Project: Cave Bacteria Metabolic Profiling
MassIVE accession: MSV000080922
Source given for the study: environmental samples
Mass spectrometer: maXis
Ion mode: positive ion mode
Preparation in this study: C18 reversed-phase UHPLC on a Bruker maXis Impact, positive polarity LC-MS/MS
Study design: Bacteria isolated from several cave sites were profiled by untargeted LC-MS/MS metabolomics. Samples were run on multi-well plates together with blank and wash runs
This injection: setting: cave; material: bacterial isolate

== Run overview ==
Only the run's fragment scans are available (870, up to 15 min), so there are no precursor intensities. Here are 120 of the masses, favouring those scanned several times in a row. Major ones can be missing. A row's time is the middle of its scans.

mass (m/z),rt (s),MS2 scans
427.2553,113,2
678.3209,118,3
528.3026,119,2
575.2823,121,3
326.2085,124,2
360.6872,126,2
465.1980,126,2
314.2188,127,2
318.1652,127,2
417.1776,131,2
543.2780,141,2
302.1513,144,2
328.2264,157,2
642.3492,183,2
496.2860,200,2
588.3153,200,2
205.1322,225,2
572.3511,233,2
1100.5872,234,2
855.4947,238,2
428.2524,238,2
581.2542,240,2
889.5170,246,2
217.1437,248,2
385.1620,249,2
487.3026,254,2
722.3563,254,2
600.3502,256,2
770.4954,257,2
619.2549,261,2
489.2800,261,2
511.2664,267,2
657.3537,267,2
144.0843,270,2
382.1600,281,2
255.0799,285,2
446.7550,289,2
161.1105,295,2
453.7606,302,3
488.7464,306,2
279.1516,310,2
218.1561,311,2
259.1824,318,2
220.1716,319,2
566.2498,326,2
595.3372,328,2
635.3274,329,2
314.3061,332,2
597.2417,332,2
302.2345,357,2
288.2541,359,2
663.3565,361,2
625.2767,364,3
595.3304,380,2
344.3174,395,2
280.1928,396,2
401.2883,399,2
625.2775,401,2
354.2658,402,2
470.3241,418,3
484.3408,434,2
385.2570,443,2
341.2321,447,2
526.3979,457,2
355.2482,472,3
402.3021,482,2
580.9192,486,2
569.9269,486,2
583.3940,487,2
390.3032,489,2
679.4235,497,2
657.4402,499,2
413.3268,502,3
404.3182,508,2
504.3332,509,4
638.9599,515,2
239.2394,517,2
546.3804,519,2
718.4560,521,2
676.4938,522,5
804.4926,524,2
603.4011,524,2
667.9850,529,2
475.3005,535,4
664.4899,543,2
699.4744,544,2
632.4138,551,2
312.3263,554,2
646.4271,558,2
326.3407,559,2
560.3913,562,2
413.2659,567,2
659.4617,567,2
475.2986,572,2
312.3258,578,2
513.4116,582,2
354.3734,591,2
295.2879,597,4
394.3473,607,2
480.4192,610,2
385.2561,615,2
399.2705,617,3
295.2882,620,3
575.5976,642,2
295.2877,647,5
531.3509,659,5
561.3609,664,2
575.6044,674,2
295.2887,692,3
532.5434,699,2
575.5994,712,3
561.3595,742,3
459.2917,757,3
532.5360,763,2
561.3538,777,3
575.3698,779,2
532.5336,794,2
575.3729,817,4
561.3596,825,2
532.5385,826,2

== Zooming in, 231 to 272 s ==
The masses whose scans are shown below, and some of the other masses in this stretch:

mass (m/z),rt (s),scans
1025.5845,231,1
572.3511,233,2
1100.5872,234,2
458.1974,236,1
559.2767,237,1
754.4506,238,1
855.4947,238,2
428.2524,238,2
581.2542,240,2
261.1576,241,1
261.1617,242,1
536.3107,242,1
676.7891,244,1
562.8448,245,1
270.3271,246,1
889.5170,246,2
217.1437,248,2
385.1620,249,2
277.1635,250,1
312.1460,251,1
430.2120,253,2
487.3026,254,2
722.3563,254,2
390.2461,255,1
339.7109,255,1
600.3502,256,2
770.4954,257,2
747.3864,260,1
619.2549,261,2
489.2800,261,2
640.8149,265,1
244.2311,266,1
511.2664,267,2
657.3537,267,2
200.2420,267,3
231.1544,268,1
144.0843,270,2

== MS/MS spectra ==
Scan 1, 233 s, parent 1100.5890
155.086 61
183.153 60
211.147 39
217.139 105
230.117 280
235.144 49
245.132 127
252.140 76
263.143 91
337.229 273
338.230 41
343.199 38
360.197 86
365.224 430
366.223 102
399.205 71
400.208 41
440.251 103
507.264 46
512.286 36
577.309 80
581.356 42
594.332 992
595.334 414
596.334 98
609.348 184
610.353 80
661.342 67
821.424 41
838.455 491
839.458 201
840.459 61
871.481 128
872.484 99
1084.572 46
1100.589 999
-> The ion is C55H78N11O13+. (p = 0.98). Likely class: Carboxylic acids and derivatives.
Assigned peaks: m/z 1100.589 C55H78N11O13+ (precursor); m/z 263.143 C19H19O+; m/z 155.086 C12H11+

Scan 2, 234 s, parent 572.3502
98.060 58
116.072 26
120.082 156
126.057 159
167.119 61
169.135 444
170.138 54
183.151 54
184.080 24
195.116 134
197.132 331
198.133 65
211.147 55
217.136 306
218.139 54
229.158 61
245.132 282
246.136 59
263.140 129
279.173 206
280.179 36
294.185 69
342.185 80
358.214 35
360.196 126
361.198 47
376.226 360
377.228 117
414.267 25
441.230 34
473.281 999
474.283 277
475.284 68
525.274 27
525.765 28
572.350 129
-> C30H46N5O6+; most likely C30H45N5O6 as [M+H]+. No structure assigned. A better scan would help confirm this. (p = 0.90).
Assigned peaks: m/z 572.350 C30H46N5O6+ (precursor); m/z 473.281 C25H37N4O5+ (loss of C5H9NO); m/z 360.196 C19H26N3O4+; m/z 342.185 C19H24N3O3+; m/z 294.185 C20H24NO+; m/z 245.132 C19H17+; m/z 229.158 C16H21O+; m/z 217.136 C13H17N2O+; m/z 211.147 C16H19+; m/z 197.132 C15H17+; m/z 195.116 C15H15+; m/z 183.151 C10H19N2O+; m/z 169.135 C9H17N2O+; m/z 167.119 C9H15N2O+; m/z 126.057 C6H8NO2+; m/z 120.082 C8H10N+; m/z 98.060 C5H8NO+

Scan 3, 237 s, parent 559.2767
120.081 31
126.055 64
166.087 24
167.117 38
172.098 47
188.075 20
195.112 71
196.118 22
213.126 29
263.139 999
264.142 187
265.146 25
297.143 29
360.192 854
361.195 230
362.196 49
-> C28H39N4O8+; most likely C28H38N4O8 as [M+H]+. No structure assigned. (p = 0.99).
Assigned peaks: m/z 263.139 C14H19N2O3+; m/z 195.112 C10H15N2O2+; m/z 172.098 C8H14NO3+; m/z 126.055 C6H8NO2+
Chance of each structure for C28H38N4O8 [M+H]+: 14% CC(C)C(NC(=O)CCC(=O)O)C(=O)N1CCCC1C(=O)N1CCCC1C(=O)NC(Cc1ccccc1)C(=O)O (in silico); 86% other

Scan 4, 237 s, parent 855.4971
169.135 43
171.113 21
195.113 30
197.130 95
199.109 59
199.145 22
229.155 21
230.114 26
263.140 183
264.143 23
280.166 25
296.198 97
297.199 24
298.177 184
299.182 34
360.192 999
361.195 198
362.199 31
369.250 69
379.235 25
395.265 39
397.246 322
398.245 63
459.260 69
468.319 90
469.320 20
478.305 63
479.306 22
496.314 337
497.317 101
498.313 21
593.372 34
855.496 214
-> Tentatively CC(C)C(NC(=O)C(NC(=O)C1CCCN1C(=O)C(N)C(C)O)C(C)C)C(=O)NC(C(=O)N1CCCC1C(=O)N1CCCC1C(=O)NC(Cc1ccccc1)C(=O)O)C(C)C or a related isomer (C43H66N8O10, [M+H]+). (p = 0.61). Likely class: Polypeptides.
Assigned peaks: m/z 855.496 C43H67N8O10+ (precursor); m/z 263.140 C14H19N2O3+; m/z 199.109 C9H15N2O3+; m/z 197.130 C10H17N2O2+; m/z 169.135 C9H17N2O+

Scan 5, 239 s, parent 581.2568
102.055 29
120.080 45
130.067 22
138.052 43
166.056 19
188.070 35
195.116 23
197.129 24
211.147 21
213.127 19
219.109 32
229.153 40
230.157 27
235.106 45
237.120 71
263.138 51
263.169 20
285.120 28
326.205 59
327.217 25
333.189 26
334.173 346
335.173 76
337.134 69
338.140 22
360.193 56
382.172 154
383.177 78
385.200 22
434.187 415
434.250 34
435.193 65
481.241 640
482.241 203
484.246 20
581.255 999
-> Appears at about the same time as scan 3, and together they fit one molecule, C28H38N4O8, as [M+H]+ there and [M+Na]+ here. That would make the ion C28H38N4NaO8+.
Assigned peaks: m/z 581.255 C28H38N4NaO8+ (precursor); m/z 102.055 C4H8NO2+

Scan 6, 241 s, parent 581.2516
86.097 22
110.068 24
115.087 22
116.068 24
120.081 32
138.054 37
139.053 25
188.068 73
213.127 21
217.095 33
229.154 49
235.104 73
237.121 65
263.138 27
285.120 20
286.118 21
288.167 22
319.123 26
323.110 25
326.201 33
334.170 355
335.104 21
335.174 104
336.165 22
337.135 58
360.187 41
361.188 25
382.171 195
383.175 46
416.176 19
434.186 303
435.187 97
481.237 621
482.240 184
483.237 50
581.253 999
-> Elutes with scan 3, and the two masses fit one molecule, C28H38N4O8, as [M+H]+ there and [M+Na]+ here. The ion is then C28H38N4NaO8+.
Assigned peaks: m/z 581.253 C28H38N4NaO8+ (precursor); m/z 120.081 C8H10N+

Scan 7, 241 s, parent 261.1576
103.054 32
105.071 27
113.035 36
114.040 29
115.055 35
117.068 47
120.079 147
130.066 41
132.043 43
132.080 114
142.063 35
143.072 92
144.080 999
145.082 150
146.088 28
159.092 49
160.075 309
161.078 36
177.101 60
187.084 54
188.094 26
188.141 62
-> C15H21N2O2+; most likely C15H20N2O2 as [M+H]+. No structure assigned. (p = 0.94).
Assigned peaks: m/z 177.101 C10H13N2O+ (loss of C5H8O); m/z 160.075 C10H10NO+; m/z 159.092 C10H11N2+; m/z 144.080 C10H10N+; m/z 132.080 C9H10N+; m/z 132.043 C8H6NO+; m/z 130.066 C9H8N+; m/z 120.079 C8H10N+; m/z 117.068 C9H9+

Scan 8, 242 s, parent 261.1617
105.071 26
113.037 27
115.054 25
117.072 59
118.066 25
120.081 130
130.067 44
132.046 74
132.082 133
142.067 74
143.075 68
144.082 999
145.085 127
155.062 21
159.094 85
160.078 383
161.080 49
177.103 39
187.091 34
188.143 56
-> Ion formula probably C15H21N2O2+. (p = 0.80).
Assigned peaks: m/z 188.143 C13H18N+ (loss of C2H3NO2); m/z 144.082 C10H10N+; m/z 132.082 C9H10N+; m/z 132.046 C8H6NO+; m/z 130.067 C9H8N+; m/z 120.081 C8H10N+
Chance of each structure for C15H20N2O2 [M+H]+: 23% 2-[2-(1H-indol-3-yl)ethylamino]-3-methylbutanoic acid, CC(C)C(NCCc1c[nH]c2ccccc12)C(=O)O; 77% other

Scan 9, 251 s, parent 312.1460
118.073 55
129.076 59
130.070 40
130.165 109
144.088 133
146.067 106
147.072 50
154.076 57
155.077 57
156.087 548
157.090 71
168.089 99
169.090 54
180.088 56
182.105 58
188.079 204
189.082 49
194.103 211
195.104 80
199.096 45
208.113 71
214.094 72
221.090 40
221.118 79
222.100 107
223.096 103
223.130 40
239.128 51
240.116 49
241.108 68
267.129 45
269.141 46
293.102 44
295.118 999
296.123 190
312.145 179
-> Precursor loses NH3 to 295.118.

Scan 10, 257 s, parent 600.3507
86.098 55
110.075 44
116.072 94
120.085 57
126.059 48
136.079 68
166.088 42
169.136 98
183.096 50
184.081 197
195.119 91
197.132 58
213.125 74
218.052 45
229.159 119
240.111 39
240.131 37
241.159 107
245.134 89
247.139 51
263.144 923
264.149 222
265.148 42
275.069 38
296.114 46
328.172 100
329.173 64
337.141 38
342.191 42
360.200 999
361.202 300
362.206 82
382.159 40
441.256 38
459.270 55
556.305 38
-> By mass alone: 116.072 C5H10NO2+, 86.098 C5H12N+. Candidate ion formulas, none certain: C29H55NNaO8S+ 0.11.

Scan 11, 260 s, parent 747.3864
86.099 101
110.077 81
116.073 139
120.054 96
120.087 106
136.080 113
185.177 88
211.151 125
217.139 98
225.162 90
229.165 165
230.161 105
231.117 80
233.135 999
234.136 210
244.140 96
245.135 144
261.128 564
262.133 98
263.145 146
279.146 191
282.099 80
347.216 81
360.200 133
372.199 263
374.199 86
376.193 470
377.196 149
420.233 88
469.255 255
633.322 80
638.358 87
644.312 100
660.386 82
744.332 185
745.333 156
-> No confident match or formula.

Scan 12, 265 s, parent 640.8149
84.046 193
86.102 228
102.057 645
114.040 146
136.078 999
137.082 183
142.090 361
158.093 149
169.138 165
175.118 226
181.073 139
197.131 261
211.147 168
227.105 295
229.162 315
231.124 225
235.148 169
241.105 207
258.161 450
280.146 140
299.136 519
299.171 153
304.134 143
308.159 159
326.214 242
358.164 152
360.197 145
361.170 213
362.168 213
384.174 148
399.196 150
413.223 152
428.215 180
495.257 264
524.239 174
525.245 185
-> By mass alone: 102.057 C4H8NO2+, 84.046 C4H6NO+. Often a marker: 84.046 (glutamate or glutamine fragment); isomers are possible.

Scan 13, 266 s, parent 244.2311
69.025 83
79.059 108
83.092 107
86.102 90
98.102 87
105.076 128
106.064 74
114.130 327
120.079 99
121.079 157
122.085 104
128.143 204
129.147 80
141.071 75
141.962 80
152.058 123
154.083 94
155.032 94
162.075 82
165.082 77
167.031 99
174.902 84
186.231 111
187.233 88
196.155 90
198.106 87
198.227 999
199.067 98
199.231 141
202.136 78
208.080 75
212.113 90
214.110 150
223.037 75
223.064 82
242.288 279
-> Precursor loses CH2O2 to 198.227. By mass alone: 114.130 C7H16N+.

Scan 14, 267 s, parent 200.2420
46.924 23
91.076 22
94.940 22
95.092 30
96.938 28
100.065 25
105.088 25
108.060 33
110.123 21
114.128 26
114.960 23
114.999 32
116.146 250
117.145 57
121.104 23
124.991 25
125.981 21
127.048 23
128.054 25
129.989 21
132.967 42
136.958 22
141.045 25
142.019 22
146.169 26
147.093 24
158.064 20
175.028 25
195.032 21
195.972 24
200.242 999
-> No annotation.

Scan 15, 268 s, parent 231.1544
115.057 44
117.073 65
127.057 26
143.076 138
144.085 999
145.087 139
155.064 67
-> Candidate ion formulas, none certain: C11H23N2OS+ 0.48.

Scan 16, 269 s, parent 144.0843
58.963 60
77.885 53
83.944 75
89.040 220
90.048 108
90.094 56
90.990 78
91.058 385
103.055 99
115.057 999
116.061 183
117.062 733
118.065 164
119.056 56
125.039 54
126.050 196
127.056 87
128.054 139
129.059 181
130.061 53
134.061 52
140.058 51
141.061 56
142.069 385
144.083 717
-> Candidate ion formulas, none certain: C7H14NS+ 0.87. Top candidate: [M+H]+ of C7H13NS. Under C7H14NS+: fragment formulas: 128.054 C6H10NS+, 115.057 C6H11S+, 91.058 C4H11S+.

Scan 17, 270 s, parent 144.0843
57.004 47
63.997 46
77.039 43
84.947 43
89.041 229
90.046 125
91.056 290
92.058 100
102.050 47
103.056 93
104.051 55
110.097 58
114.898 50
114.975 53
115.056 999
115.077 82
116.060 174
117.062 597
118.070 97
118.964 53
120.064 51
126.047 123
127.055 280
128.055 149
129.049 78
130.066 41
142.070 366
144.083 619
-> Candidate ion formulas, none certain: C7H14NS+ 0.84. Top candidate: [M+H]+ of C7H13NS. Under C7H14NS+: assigned product ions: 118.070 C5H12NS+, 115.056 C6H11S+, 110.097 C7H12N+, 103.056 C5H11S+, 91.056 C4H11S+, 89.041 C4H9S+, 77.039 C6H5+.

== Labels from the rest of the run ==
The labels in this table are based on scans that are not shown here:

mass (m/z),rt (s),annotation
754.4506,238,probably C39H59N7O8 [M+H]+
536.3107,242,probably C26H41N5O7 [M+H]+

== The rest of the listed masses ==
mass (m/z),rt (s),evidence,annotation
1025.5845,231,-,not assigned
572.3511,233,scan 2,probably C30H45N5O6 [M+H]+
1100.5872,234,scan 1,C55H78N11O13+
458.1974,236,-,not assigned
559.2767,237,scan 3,probably C28H38N4O8 [M+H]+
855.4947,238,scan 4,"tentatively CC(C)C(NC(=O)C(NC(=O)C1CCCN1C(=O)C(N)C(C)O)C(C)C)C(=O)NC(C(=O)N1CCCC1C(=O)N1CCCC1C(=O)NC(Cc1ccccc1)C(=O)O)C(C)C or an isomer, C43H66N8O10 [M+H]+"
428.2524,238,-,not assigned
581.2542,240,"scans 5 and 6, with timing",probably [M+Na]+ of the molecule that gives 559.2767 (C28H38N4O8)
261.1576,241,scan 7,probably C15H20N2O2 [M+H]+
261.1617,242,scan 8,tentatively C15H21N2O2+
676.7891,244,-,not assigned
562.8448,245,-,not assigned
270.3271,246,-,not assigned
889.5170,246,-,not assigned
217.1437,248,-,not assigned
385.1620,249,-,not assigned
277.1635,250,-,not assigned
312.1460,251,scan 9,not assigned
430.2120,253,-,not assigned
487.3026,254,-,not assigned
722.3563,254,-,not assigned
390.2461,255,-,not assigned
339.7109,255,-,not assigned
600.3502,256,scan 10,not assigned
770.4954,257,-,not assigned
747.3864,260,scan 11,not assigned
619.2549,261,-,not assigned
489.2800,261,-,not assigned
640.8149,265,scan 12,not assigned
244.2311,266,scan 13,not assigned
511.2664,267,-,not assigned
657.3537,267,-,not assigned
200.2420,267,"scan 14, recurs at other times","not assigned (perhaps background, or a peak's tail)"
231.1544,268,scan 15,not assigned
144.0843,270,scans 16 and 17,not assigned

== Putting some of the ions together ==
- At 237 s, 2 masses probably come from one molecule, C28H38N4O8: 559.2767 [M+H]+ and 581.2542 [M+Na]+.